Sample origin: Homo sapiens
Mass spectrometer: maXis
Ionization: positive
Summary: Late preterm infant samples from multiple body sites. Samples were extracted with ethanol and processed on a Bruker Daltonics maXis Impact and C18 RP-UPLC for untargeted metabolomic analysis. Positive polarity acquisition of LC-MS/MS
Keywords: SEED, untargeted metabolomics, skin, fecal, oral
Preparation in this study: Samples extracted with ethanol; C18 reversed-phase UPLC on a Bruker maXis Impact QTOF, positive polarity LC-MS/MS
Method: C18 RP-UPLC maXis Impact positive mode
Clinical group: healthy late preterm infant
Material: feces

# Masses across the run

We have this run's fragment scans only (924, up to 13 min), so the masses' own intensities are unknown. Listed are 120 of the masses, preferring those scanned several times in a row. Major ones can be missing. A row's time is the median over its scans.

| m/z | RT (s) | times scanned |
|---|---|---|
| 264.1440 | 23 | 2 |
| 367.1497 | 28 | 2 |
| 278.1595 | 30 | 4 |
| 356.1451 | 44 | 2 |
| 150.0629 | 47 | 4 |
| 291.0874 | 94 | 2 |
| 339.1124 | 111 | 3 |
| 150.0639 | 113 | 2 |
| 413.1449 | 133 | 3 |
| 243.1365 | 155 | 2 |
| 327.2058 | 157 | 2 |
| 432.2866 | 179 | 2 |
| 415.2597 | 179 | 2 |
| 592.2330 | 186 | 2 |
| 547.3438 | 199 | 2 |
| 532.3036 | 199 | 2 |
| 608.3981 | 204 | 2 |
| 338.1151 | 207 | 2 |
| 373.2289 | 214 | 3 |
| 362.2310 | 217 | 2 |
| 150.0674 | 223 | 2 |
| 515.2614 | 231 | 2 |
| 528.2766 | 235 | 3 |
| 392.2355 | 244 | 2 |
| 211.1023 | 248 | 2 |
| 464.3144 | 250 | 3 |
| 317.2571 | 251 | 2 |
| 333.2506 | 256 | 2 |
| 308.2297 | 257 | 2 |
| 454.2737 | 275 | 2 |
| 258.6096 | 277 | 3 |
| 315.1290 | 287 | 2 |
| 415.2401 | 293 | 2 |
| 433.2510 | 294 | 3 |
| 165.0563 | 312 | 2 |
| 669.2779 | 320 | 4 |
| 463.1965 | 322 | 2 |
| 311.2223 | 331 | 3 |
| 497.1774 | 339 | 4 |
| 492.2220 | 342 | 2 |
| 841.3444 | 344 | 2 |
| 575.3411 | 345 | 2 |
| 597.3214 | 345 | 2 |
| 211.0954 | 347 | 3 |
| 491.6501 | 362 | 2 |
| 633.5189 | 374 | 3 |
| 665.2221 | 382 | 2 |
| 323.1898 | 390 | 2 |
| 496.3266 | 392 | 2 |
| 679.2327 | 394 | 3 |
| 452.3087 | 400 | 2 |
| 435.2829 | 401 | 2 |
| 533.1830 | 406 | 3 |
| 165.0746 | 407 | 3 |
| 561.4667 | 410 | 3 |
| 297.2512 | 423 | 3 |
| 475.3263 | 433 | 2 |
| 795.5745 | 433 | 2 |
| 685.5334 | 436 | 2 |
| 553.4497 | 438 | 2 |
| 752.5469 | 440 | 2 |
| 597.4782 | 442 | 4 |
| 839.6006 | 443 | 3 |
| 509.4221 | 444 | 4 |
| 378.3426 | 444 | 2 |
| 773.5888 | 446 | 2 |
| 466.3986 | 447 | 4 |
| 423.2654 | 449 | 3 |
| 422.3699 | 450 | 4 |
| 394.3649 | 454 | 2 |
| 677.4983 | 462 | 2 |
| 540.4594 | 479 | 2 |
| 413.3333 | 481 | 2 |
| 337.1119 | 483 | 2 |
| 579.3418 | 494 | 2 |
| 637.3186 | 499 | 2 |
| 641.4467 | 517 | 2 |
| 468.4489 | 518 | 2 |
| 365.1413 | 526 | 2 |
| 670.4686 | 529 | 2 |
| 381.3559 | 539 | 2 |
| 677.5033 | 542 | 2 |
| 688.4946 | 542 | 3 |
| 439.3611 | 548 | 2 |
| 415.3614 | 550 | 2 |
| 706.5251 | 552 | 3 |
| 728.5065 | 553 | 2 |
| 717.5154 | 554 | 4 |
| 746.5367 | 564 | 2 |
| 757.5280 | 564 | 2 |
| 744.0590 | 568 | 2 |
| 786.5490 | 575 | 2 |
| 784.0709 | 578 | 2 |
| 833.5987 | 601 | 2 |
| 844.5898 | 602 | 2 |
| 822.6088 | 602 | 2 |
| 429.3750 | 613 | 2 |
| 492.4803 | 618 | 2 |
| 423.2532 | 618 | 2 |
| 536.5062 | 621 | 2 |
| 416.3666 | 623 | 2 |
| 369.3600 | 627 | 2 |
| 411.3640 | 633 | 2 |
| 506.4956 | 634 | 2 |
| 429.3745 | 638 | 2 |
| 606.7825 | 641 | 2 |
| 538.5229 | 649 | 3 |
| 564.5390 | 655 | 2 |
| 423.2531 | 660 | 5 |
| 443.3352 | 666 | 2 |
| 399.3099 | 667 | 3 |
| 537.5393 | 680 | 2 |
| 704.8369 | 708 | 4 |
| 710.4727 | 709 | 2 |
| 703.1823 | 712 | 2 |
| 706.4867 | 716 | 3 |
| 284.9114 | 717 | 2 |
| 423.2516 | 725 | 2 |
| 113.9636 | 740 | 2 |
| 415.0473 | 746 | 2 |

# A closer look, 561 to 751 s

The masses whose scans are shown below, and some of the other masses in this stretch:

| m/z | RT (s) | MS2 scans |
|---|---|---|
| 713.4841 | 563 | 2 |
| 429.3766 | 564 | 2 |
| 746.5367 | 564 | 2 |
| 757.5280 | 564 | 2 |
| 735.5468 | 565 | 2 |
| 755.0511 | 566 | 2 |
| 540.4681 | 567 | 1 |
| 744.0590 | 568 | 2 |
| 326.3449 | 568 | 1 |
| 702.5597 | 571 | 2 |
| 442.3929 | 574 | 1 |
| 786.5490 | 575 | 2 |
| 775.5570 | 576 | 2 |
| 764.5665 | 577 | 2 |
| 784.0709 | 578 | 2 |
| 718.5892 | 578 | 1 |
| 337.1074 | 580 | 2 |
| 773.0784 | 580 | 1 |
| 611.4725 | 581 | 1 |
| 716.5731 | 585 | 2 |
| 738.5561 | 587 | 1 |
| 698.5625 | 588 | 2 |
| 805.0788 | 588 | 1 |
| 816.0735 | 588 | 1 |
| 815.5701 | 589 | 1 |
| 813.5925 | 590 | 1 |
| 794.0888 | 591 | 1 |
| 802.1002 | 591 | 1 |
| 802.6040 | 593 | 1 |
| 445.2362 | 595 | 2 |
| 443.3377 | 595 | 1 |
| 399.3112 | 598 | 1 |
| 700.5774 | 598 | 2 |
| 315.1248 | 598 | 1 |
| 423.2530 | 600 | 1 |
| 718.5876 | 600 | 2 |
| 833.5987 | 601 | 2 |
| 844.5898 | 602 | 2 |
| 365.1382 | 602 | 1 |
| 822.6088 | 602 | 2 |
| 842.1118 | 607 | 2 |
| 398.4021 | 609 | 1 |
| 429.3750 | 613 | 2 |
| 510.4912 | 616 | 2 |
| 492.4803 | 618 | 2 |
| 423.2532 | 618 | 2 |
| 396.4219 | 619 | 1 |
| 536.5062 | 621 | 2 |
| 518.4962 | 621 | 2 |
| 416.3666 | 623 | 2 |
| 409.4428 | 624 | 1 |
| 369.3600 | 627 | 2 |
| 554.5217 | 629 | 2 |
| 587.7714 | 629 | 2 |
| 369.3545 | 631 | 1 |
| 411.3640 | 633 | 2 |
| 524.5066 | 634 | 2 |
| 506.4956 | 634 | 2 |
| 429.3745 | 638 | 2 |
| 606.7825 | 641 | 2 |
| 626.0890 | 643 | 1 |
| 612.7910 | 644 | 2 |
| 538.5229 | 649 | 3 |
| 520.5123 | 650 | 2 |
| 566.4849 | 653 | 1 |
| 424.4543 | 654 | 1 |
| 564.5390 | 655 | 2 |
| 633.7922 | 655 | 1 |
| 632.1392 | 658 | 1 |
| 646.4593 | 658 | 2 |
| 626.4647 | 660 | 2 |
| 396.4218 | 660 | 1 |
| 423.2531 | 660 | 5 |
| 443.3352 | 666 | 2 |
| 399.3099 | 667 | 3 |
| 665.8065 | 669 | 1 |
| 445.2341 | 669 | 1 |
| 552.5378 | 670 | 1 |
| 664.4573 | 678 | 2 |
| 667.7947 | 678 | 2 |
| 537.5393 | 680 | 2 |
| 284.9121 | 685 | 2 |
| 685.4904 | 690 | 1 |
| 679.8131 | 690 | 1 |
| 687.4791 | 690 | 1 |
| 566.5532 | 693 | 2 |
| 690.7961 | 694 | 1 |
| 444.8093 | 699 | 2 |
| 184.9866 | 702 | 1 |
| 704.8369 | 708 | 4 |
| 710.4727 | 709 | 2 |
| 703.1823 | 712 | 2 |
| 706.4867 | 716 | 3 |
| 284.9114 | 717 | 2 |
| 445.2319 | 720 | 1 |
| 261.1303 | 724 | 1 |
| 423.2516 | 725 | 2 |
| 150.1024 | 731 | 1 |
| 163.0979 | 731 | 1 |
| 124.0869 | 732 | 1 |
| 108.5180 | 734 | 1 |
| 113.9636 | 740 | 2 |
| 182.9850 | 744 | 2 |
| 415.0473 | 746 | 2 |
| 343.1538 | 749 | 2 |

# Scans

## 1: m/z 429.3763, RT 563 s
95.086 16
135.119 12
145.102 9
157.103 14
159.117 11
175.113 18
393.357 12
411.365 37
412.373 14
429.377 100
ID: C29H49O2+; most likely C29H48O2 as [M+H]+. No structure assigned. Confidence 0.86. Likely class: Steroids and steroid derivatives.
Possible structures for C29H48O2 [M+H]+ (probability):
  CCC(CCC(C)C1CCC2C3C(=O)C=C4CC(O)CCC4(C)C3CCC12C)C(C)C 24%
  6alpha-hydroxystigmast-4-en-3-one, CCC(CCC(C)C1CCC2C3CC(O)C4=CC(=O)CCC4(C)C3CCC12C)C(C)C 10%
  CCC(CCC(C)C1CCC2C3C(C=O)=C4CC(O)CCC4(C)C3CCC12C)C(C)C 5%
  something else 61%
Fragment ions:
  429.377 = precursor
  411.365 = C29H47O+ loss of H2O
  393.357 = C29H45+ loss of 2 H2O
  175.113 = C12H15O+
  159.117 = C12H15+
  157.103 = C12H13+
  145.102 = C11H13+
  135.119 = C10H15+
  95.086 = C7H11+

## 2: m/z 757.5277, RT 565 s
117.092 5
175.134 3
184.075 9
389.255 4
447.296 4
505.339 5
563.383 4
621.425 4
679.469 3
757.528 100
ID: Tentative composition C42H75N2NaO6P+. This ion alone may not settle the call. Confidence 0.88.
Fragment ions:
  757.528 = precursor
  175.134 = C9H19O3+
  117.092 = C6H13O2+

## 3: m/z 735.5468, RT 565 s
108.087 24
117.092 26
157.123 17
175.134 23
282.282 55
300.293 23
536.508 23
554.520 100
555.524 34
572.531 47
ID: Tentative composition C42H76N2O6P+. This scan alone may not settle the call. Confidence 0.57.
Fragment ions:
  536.508 = C34H66NO3+
  300.293 = C18H38NO2+
  282.282 = C18H36NO+
  175.134 = C9H19O3+
  157.123 = C9H17O2+
  117.092 = C6H13O2+

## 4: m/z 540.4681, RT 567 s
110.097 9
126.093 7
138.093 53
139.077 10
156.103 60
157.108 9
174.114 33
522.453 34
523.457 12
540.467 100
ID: Probably Cer 32:2;O4, C32H61NO5, as [M+H]+. This scan alone may not settle the call. Confidence 0.78.
Fragment ions:
  540.467 = precursor
  522.453 = C32H60NO4+ loss of H2O
  174.114 = C8H16NO3+
  156.103 = C8H14NO2+
  139.077 = C8H11O2+
  138.093 = C8H12NO+
  126.093 = C7H12NO+
  110.097 = C7H12N+

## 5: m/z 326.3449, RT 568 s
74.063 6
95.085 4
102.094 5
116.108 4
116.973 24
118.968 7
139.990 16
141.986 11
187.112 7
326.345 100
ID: Tentative composition C21H44NO+. This scan alone may not settle the call.

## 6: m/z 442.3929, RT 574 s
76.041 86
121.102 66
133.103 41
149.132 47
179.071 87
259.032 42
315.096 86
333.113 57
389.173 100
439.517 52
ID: Tentative composition C26H52NO4+. This scan alone may not settle the call.

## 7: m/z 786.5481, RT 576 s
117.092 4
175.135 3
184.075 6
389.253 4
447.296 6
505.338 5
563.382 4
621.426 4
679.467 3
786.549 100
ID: Tentative composition C44H78NNaO7P+. This ion alone may not settle the call. Confidence 0.72.
Fragment ions:
  786.549 = precursor
  175.135 = C9H19O3+
  117.092 = C6H13O2+

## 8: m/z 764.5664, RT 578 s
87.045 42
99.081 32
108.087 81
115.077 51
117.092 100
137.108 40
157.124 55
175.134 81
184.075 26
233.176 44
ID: A weak lead: PC O-36:6, C44H78NO7P, [M+H]+. This scan alone may not settle the call. Confidence 0.62.
Fragment ions:
  233.176 = C12H25O4+
  175.134 = C9H19O3+
  157.124 = C9H17O2+
  117.092 = C6H13O2+
  115.077 = C6H11O2+
  99.081 = C6H11O+
  87.045 = C4H7O2+

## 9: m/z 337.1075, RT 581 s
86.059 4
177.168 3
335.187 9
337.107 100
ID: Tentative composition C18H18NaO5+. This scan alone may not settle the call.

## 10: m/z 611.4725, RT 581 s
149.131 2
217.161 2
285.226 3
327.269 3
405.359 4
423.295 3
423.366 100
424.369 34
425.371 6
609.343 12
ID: Tentative composition C39H63O5+. This scan alone may not settle the call. Confidence 0.72.
Fragment ions:
  423.366 = C30H47O+

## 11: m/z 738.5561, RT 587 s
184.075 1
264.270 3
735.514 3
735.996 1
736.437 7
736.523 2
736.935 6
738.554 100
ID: The ion is C40H77NNaO9+. This ion alone may not settle the call.

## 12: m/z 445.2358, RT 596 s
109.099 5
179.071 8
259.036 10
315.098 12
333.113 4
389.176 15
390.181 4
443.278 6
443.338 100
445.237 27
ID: Tentative composition C20H39NaO7P+. This scan alone may not settle the call. Much of the strong signal is not assigned to this ion.

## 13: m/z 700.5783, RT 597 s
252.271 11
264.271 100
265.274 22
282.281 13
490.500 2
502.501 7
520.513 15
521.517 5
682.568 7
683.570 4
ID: A weak lead: HexCer 34:1;O2, C40H77NO8, [M+H]+. Confidence 0.62.
Fragment ions:
  682.568 = C40H76NO7+ loss of H2O
  520.513 = C34H66NO2+
  502.501 = C34H64NO+
  282.281 = C18H36NO+
  264.271 = C18H34N+
  252.271 = C17H34N+

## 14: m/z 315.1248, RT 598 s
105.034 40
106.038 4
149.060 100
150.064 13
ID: [M+H]+ of C18H18O5; probably Diethylene glycol dibenzoate, O=C(OCCOCCOC(=O)c1ccccc1)c1ccccc1 or a near isomer. Confidence 0.89.
Possible structures for C18H18O5 [M+H]+ (probability):
  Diethylene glycol dibenzoate, O=C(OCCOCCOC(=O)c1ccccc1)c1ccccc1 45%
  something else 55%
Fragment ions:
  149.060 = C9H9O2+
  105.034 = C7H5O+

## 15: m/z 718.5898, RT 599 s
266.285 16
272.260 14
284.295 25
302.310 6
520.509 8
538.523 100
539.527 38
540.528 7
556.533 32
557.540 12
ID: A weak lead: HexCer 34:0;O3, C40H79NO9, [M+H]+. Confidence 0.69.
Fragment ions:
  556.533 = C34H70NO4+
  538.523 = C34H68NO3+
  520.509 = C34H66NO2+
  284.295 = C18H38NO+
  272.260 = C16H34NO2+
  266.285 = C18H36N+

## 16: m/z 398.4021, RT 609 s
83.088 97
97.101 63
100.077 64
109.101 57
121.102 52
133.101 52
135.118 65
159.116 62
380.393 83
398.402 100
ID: The ion is C25H52NO2+. This scan alone may not settle the call. Confidence 0.92.
Fragment ions:
  398.402 = precursor
  380.393 = C25H50NO+ loss of H2O
  135.118 = C10H15+
  133.101 = C10H13+
  121.102 = C9H13+
  109.101 = C8H13+
  100.077 = C5H10NO+
  97.101 = C7H13+
  83.088 = C6H11+

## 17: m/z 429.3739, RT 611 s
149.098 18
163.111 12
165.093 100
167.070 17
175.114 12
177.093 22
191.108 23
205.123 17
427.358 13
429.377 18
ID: Tentative composition C29H49O2+. Confidence 0.58.
Fragment ions:
  429.377 = precursor
  205.123 = C13H17O2+
  191.108 = C12H15O2+
  177.093 = C11H13O2+
  175.114 = C12H15O+
  165.093 = C10H13O2+
  163.111 = C11H15O+
  149.098 = C10H13O+

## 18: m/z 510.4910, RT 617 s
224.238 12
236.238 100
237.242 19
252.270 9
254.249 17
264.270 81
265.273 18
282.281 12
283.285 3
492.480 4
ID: A weak lead: Cer 32:1;O2, C32H63NO3, [M+H]+. This scan alone may not settle the call. Confidence 0.61.
Fragment ions:
  282.281 = C18H36NO+
  264.270 = C18H34N+
  254.249 = C16H32NO+
  252.270 = C17H34N+
  236.238 = C16H30N+
  224.238 = C15H30N+

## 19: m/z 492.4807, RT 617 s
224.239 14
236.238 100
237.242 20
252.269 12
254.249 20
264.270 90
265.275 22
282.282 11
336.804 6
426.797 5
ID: Appears at about the same time as scan 18, and together they fit one molecule, C32H63NO3, as [M+H]+ there and [M+H-H2O]+ here. A weak lead: Cer 32:1;O2, C32H63NO3, [M+H-H2O]+. Confidence 0.59.
Fragment ions:
  282.282 = C18H36NO+
  264.270 = C18H34N+
  254.249 = C16H32NO+
  252.269 = C17H34N+
  236.238 = C16H30N+
  224.239 = C15H30N+

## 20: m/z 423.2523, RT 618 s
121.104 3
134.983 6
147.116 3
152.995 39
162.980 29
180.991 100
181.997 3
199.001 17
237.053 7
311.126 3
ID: C20H40O7P+; most likely C20H39O7P as [M+H]+. No structure assigned. This scan alone may not settle the call. Confidence 0.84.
Possible structures for C20H39O7P [M+H]+ (probability):
  dibutyl 2-dibutoxyphosphorylbutanedioate, CCCCOC(=O)CC(C(=O)OCCCC)P(=O)(OCCCC)OCCCC 30%
  (1,4-dioctoxy-1,4-dioxobutan-2-yl)phosphonic acid, CCCCCCCCOC(=O)CC(C(=O)OCCCCCCCC)P(=O)(O)O 11%
  something else 59%
Fragment ions:
  237.053 = C8H14O6P+
  199.001 = C4H8O7P+
  180.991 = C4H6O6P+
  162.980 = C4H4O5P+
  152.995 = C3H6O5P+
  134.983 = C3H4O4P+

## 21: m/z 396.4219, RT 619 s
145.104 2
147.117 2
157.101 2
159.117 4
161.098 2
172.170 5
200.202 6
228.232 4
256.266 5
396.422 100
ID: Tentative composition C26H54NO+.

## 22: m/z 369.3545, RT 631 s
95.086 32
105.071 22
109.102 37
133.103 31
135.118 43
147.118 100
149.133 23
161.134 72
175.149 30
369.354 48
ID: C27H45+; most likely C27H48O2 as [M+H-2H2O]+. No structure assigned. Confidence 0.74. Likely class: Steroids and steroid derivatives. This scan alone may not settle the call.
Possible structures for C27H48O2 [M+H-2H2O]+ (probability):
  5-beta-cholestan-3-beta,6-beta-diol, CC(C)CCCC(C)C1CCC2C3CC(O)C4CC(O)CCC4(C)C3CCC12C 10%
  CC(C)CCCC(C)C1CCC2C3CCC4CC(O)CC(O)C4(C)C3CCC12C 5%
  5beta-cholestane-3alpha,7alpha-diol, CC(C)CCCC(C)C1CCC2C3C(O)CC4CC(O)CCC4(C)C3CCC12C 4%
  5alpha-Hydroxycholesterol, CC(C)CCCC(C)C1CCC2C3CCC4(O)CC(O)CCC4(C)C3CCC12C 4%
  something else 77%
Fragment ions:
  369.354 = precursor
  175.149 = C13H19+
  161.134 = C12H17+
  149.133 = C11H17+
  147.118 = C11H15+
  135.118 = C10H15+
  133.103 = C10H13+
  109.102 = C8H13+
  105.071 = C8H9+
  95.086 = C7H11+

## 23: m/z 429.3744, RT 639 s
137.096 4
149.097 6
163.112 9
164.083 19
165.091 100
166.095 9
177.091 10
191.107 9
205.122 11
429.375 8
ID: C29H49O2+; most likely C29H48O2 as [M+H]+. No structure assigned. Confidence 0.74. Likely class: Prenol lipids.
Fragment ions:
  429.375 = precursor
  205.122 = C13H17O2+
  191.107 = C12H15O2+
  177.091 = C11H13O2+
  165.091 = C10H13O2+
  163.112 = C11H15O+
  149.097 = C10H13O+
  137.096 = C9H13O+

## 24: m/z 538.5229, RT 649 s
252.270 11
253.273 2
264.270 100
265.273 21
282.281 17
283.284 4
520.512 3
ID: Probably Cer 34:1;O2, C34H67NO3, as [M+H]+. This scan alone may not settle the call. Confidence 0.71.
Fragment ions:
  282.281 = C18H36NO+
  264.270 = C18H34N+
  252.270 = C17H34N+

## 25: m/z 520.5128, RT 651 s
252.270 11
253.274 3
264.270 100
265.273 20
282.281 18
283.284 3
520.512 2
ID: Comes out with scan 24, and the two masses fit one molecule, C34H67NO3, as [M+H]+ there and [M+H-H2O]+ here. Probably Cer 34:1;O2, C34H67NO3, as [M+H-H2O]+. Confidence 0.72.
Fragment ions:
  520.512 = precursor
  282.281 = C18H36NO+
  264.270 = C18H34N+
  252.270 = C17H34N+

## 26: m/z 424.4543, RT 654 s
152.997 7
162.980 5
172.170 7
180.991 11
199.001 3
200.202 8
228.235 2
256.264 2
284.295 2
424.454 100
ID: The ion is C28H58NO+. This scan alone may not settle the call.

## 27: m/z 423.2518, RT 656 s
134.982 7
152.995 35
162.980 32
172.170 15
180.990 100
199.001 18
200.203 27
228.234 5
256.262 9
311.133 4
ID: Tentatively dibutyl 2-dibutoxyphosphorylbutanedioate, CCCCOC(=O)CC(C(=O)OCCCC)P(=O)(OCCCC)OCCCC (C20H39O7P, [M+H]+). Confidence 0.61.
Possible structures for C20H39O7P [M+H]+ (probability):
  dibutyl 2-dibutoxyphosphorylbutanedioate, CCCCOC(=O)CC(C(=O)OCCCC)P(=O)(OCCCC)OCCCC 61%
  something else 39%
Fragment ions:
  180.990 = C4H6O6P+
  162.980 = C4H4O5P+
  152.995 = C3H6O5P+

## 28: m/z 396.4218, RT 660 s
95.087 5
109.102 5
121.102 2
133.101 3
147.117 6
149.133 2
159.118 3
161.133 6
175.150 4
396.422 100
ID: C26H54NO+; most likely C26H53NO as [M+H]+. No structure assigned.

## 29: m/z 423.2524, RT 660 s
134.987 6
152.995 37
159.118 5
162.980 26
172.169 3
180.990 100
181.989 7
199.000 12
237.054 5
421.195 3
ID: Tentatively dibutyl 2-dibutoxyphosphorylbutanedioate, CCCCOC(=O)CC(C(=O)OCCCC)P(=O)(OCCCC)OCCCC (C20H39O7P, [M+H]+). This scan alone may not settle the call. Confidence 0.57.
Possible structures for C20H39O7P [M+H]+ (probability):
  dibutyl 2-dibutoxyphosphorylbutanedioate, CCCCOC(=O)CC(C(=O)OCCCC)P(=O)(OCCCC)OCCCC 57%
  something else 43%
Fragment ions:
  237.054 = C8H14O6P+
  199.000 = C4H8O7P+
  180.990 = C4H6O6P+
  162.980 = C4H4O5P+
  159.118 = C12H15+
  152.995 = C3H6O5P+

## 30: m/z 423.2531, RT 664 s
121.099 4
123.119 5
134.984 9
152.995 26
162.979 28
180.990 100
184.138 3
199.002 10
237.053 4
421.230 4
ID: Tentatively dibutyl 2-dibutoxyphosphorylbutanedioate, CCCCOC(=O)CC(C(=O)OCCCC)P(=O)(OCCCC)OCCCC (C20H39O7P, [M+H]+). This scan alone may not settle the call. Confidence 0.55.
Possible structures for C20H39O7P [M+H]+ (probability):
  dibutyl 2-dibutoxyphosphorylbutanedioate, CCCCOC(=O)CC(C(=O)OCCCC)P(=O)(OCCCC)OCCCC 55%
  something else 45%
Fragment ions:
  237.053 = C8H14O6P+
  180.990 = C4H6O6P+
  162.979 = C4H4O5P+
  152.995 = C3H6O5P+
  134.984 = C3H4O4P+
  123.119 = C9H15+

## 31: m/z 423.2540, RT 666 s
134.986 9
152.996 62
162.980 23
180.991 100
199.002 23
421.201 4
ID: Tentatively dibutyl 2-dibutoxyphosphorylbutanedioate, CCCCOC(=O)CC(C(=O)OCCCC)P(=O)(OCCCC)OCCCC (C20H39O7P, [M+H]+). This scan alone may not settle the call. Confidence 0.55.
Possible structures for C20H39O7P [M+H]+ (probability):
  dibutyl 2-dibutoxyphosphorylbutanedioate, CCCCOC(=O)CC(C(=O)OCCCC)P(=O)(OCCCC)OCCCC 55%
  something else 45%
Fragment ions:
  180.991 = C4H6O6P+
  162.980 = C4H4O5P+
  152.996 = C3H6O5P+
  134.986 = C3H4O4P+

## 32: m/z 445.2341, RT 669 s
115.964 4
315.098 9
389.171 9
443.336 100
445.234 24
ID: Tentative composition C20H39NaO7P+. Much of the strong signal is not assigned to this ion.

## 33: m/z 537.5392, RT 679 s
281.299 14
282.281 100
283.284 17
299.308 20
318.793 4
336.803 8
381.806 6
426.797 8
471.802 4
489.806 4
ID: [M+H]+ of C34H68N2O2; a weak lead is N-[2-(hexadecanoylamino)ethyl]hexadecanamide, CCCCCCCCCCCCCCCC(=O)NCCNC(=O)CCCCCCCCCCCCCCC or something close to it. Confidence 0.66.
Fragment ions:
  299.308 = C18H39N2O+
  282.281 = C18H36NO+
  281.299 = C18H37N2+

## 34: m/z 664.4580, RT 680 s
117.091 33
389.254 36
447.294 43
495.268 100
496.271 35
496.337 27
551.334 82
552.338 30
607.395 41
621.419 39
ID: [M+H]+ of C42H63O4P; a weak lead is Tris(2,4-di-tert-butylphenyl)phosphate, CC(C)(C)c1ccc(OP(=O)(Oc2ccc(C(C)(C)C)cc2C(C)(C)C)Oc2ccc(C(C)(C)C)cc2C(C)(C)C)c(C(C)(C)C)c1 or something close to it. The selected precursor is its M+1 isotope peak. Confidence 0.50.

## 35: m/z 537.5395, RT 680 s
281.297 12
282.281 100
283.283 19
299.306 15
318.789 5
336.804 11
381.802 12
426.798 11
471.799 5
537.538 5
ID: [M+H]+ of C34H68N2O2; a weak lead is N-[2-(hexadecanoylamino)ethyl]hexadecanamide, CCCCCCCCCCCCCCCC(=O)NCCNC(=O)CCCCCCCCCCCCCCC or something close to it. Confidence 0.66. Likely class: Fatty Acyls.
Fragment ions:
  537.538 = precursor
  299.306 = C18H39N2O+
  282.281 = C18H36NO+
  281.297 = C18H37N2+

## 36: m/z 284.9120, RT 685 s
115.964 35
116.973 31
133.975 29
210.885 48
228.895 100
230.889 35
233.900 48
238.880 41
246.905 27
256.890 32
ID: Likely inorganic or metal-containing ion. Confidence 0.80.

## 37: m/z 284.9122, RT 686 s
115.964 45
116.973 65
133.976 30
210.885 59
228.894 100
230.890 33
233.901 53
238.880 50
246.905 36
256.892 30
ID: Likely inorganic or metal-containing ion. Confidence 0.80.

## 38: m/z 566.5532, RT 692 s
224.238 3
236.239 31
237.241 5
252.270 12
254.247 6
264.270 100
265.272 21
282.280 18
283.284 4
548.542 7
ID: A weak lead: Cer 36:1;O2, C36H71NO3, [M+H]+. Confidence 0.65.
Fragment ions:
  548.542 = C36H70NO2+ loss of H2O
  282.280 = C18H36NO+
  264.270 = C18H34N+
  254.247 = C16H32NO+
  252.270 = C17H34N+
  236.239 = C16H30N+

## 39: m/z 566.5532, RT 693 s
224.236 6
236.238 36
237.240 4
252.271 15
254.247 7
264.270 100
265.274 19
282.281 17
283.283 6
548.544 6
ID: A weak lead: Cer 36:1;O2, C36H71NO3, [M+H]+. Confidence 0.65.
Fragment ions:
  548.544 = C36H70NO2+ loss of H2O
  282.281 = C18H36NO+
  264.270 = C18H34N+
  254.247 = C16H32NO+
  252.271 = C17H34N+
  236.238 = C16H30N+
  224.236 = C15H30N+

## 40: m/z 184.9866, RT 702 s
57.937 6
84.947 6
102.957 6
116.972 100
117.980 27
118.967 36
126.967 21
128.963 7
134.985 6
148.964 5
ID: Likely inorganic or metal-containing ion. Confidence 0.80.

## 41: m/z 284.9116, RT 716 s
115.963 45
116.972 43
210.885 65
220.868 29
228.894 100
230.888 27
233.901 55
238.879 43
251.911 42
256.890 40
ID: Likely inorganic or metal-containing ion. Confidence 0.80.

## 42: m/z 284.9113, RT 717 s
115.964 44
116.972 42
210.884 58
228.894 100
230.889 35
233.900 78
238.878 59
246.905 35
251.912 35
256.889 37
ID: Likely inorganic or metal-containing ion. Confidence 0.80.

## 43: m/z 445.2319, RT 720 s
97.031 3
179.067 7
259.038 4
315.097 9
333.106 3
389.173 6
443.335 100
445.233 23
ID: Tentative composition C20H39NaO7P+. Much of the strong signal is not assigned to this ion.

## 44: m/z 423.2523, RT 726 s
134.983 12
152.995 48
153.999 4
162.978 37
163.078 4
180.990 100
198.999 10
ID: Tentatively dibutyl 2-dibutoxyphosphorylbutanedioate, CCCCOC(=O)CC(C(=O)OCCCC)P(=O)(OCCCC)OCCCC (C20H39O7P, [M+H]+). This scan alone may not settle the call. Confidence 0.58.
Possible structures for C20H39O7P [M+H]+ (probability):
  dibutyl 2-dibutoxyphosphorylbutanedioate, CCCCOC(=O)CC(C(=O)OCCCC)P(=O)(OCCCC)OCCCC 58%
  something else 42%
Fragment ions:
  198.999 = C4H8O7P+
  180.990 = C4H6O6P+
  163.078 = C10H11O2+
  162.978 = C4H4O5P+
  152.995 = C3H6O5P+
  134.983 = C3H4O4P+

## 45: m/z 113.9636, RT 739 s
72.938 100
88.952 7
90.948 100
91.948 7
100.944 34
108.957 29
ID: Likely inorganic or metal-containing ion. Confidence 0.80.

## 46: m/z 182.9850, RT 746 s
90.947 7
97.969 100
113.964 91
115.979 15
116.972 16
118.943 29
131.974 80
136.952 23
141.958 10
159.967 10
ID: Likely inorganic or metal-containing ion. Confidence 0.80.

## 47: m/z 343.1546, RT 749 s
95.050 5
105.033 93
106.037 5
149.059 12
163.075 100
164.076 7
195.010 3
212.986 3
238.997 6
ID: Tentatively Di(propylene glycol) dibenzoate, CC(COCC(C)OC(=O)c1ccccc1)OC(=O)c1ccccc1 (C20H22O5, [M+H]+). Confidence 0.60.
Possible structures for C20H22O5 [M+H]+ (probability):
  Di(propylene glycol) dibenzoate, CC(COCC(C)OC(=O)c1ccccc1)OC(=O)c1ccccc1 60%
  2-(2-benzoyloxypropoxy)propyl benzoate, CC(COC(=O)c1ccccc1)OCC(C)OC(=O)c1ccccc1 11%
  3-(3-benzoyloxypropoxy)propyl benzoate, O=C(OCCCOCCCOC(=O)c1ccccc1)c1ccccc1 10%
  2-(1-benzoyloxypropan-2-yloxy)propyl benzoate, CC(COC(=O)c1ccccc1)OC(C)COC(=O)c1ccccc1 9%
  something else 10%
Fragment ions:
  163.075 = C10H11O2+
  149.059 = C9H9O2+
  105.033 = C7H5O+
  95.050 = C6H7O+

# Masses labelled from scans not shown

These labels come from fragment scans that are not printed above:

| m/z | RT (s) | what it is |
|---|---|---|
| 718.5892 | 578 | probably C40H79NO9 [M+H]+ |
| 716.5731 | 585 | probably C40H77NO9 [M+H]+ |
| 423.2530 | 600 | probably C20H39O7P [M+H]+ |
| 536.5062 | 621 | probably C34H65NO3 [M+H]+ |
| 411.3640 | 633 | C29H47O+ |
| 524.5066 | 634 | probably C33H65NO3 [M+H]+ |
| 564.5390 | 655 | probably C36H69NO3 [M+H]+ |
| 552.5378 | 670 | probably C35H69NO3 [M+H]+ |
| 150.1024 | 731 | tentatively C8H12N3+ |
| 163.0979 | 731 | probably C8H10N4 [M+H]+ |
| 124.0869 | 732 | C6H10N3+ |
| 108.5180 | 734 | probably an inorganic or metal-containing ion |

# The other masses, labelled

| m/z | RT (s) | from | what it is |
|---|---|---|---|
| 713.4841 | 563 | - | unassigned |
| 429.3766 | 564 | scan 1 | probably C29H48O2 [M+H]+ |
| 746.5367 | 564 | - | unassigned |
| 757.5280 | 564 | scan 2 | tentatively C42H75N2NaO6P+ |
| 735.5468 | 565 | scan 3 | tentatively C42H76N2O6P+ |
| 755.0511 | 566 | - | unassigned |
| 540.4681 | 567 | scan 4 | likely Cer 32:2;O4, C32H61NO5 [M+H]+ |
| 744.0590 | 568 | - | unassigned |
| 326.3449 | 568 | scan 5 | tentatively C21H44NO+ |
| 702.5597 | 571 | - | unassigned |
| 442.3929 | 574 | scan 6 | tentatively C26H52NO4+ |
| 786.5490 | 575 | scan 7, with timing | probably [M+Na]+ of the molecule that gives 764.5665 (tentatively PC O-36:6) |
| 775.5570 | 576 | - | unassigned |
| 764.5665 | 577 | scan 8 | tentatively PC O-36:6, C44H78NO7P [M+H]+ |
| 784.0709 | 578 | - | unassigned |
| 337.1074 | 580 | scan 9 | tentatively C18H18NaO5+ |
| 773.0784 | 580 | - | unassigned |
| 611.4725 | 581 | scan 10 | tentatively C39H63O5+ |
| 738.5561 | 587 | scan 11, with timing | probably [M+Na]+ of the molecule that gives 716.5731 (C40H77NO9) |
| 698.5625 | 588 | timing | probably [M+H-H2O]+ of the molecule that gives 716.5731 (C40H77NO9) |
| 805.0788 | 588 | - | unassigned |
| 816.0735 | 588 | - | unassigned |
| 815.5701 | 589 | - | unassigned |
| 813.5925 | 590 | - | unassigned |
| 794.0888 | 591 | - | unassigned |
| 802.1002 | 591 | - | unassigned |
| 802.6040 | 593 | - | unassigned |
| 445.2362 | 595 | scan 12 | tentatively C20H39NaO7P+ (the spectrum may be mixed) |
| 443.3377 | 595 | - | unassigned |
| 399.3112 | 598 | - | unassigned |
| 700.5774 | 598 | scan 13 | tentatively HexCer 34:1;O2, C40H77NO8 [M+H]+ |
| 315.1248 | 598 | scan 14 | likely Diethylene glycol dibenzoate or an isomer, C18H18O5 [M+H]+, usually a lab contaminant |
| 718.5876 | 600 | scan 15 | tentatively HexCer 34:0;O3, C40H79NO9 [M+H]+ |
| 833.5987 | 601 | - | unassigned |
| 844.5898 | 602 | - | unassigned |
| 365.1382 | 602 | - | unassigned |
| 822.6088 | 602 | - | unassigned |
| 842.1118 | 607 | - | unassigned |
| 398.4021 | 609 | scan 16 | probably C25H52NO2+ |
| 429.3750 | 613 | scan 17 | tentatively C29H49O2+ |
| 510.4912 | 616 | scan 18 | tentatively Cer 32:1;O2, C32H63NO3 [M+H]+ |
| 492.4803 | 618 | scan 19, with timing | probably [M+H-H2O]+ of the molecule that gives 510.4912 (tentatively Cer 32:1;O2) |
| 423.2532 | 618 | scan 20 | probably C20H39O7P [M+H]+ |
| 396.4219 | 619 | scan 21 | tentatively C26H54NO+ |
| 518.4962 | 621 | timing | probably [M+H-H2O]+ of the molecule that gives 536.5062 (C34H65NO3) |
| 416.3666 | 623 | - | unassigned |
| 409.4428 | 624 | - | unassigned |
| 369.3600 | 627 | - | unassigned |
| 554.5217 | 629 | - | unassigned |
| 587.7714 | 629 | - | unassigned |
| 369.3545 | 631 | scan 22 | probably C27H48O2 [M+H-2H2O]+ |
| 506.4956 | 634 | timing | probably [M+H-H2O]+ of the molecule that gives 524.5066 (C33H65NO3) |
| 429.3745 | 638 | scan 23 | probably C29H48O2 [M+H]+ |
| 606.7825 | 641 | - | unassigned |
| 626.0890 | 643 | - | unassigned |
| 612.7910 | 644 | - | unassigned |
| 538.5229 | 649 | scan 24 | likely Cer 34:1;O2, C34H67NO3 [M+H]+ |
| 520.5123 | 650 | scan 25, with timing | probably [M+H-H2O]+ of the molecule that gives 538.5229 (likely Cer 34:1;O2) |
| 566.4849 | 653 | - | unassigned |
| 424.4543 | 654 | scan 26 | probably C28H58NO+ |
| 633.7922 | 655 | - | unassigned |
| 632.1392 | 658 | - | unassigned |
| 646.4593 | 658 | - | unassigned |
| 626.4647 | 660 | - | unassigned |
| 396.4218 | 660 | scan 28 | probably C26H53NO [M+H]+ |
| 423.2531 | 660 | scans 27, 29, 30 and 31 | tentatively dibutyl 2-dibutoxyphosphorylbutanedioate, C20H39O7P [M+H]+, usually a lab contaminant |
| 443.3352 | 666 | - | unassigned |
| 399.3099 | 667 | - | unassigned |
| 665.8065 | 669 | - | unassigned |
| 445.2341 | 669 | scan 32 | tentatively C20H39NaO7P+ (the spectrum may be mixed) |
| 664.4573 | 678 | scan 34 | perhaps an isotope peak of C42H64O4P+ |
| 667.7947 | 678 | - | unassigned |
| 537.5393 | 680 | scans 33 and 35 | tentatively N-[2-(hexadecanoylamino)ethyl]hexadecanamide or an isomer, C34H68N2O2 [M+H]+, usually a lab contaminant |
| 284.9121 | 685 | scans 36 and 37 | probably an inorganic or metal-containing ion |
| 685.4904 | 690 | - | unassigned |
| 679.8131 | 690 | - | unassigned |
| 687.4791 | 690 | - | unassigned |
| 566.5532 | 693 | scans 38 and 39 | tentatively Cer 36:1;O2, C36H71NO3 [M+H]+ |
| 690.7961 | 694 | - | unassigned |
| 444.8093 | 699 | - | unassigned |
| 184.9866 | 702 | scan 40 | probably an inorganic or metal-containing ion |
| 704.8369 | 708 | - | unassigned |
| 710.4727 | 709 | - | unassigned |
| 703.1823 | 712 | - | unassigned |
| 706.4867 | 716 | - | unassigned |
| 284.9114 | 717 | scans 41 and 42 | probably an inorganic or metal-containing ion |
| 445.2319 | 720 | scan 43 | tentatively C20H39NaO7P+ (the spectrum may be mixed) |
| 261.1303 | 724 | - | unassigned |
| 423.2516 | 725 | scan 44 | tentatively dibutyl 2-dibutoxyphosphorylbutanedioate, C20H39O7P [M+H]+, usually a lab contaminant |
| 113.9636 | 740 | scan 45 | probably an inorganic or metal-containing ion |
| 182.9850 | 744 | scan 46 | probably an inorganic or metal-containing ion |
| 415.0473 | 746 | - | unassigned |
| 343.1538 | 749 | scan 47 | tentatively Di(propylene glycol) dibenzoate, C20H22O5 [M+H]+, usually a lab contaminant |

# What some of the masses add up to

- At 577 s, 2 masses probably come from one molecule, tentatively PC O-36:6 (C44H78NO7P): 764.5665 [M+H]+ and 786.5490 [M+Na]+.
- At 585 s, 3 masses probably come from one molecule, C40H77NO9: 716.5731 [M+H]+, 738.5561 [M+Na]+ and 698.5625 [M+H-H2O]+.
- At 616 s, 2 masses probably come from one molecule, tentatively Cer 32:1;O2 (C32H63NO3): 510.4912 [M+H]+ and 492.4803 [M+H-H2O]+.
- At 621 s, 2 masses probably come from one molecule, C34H65NO3: 536.5062 [M+H]+ and 518.4962 [M+H-H2O]+.
- At 634 s, 2 masses probably come from one molecule, C33H65NO3: 524.5066 [M+H]+ and 506.4956 [M+H-H2O]+.
- At 649 s, 2 masses probably come from one molecule, likely Cer 34:1;O2 (C34H67NO3): 538.5229 [M+H]+ and 520.5123 [M+H-H2O]+.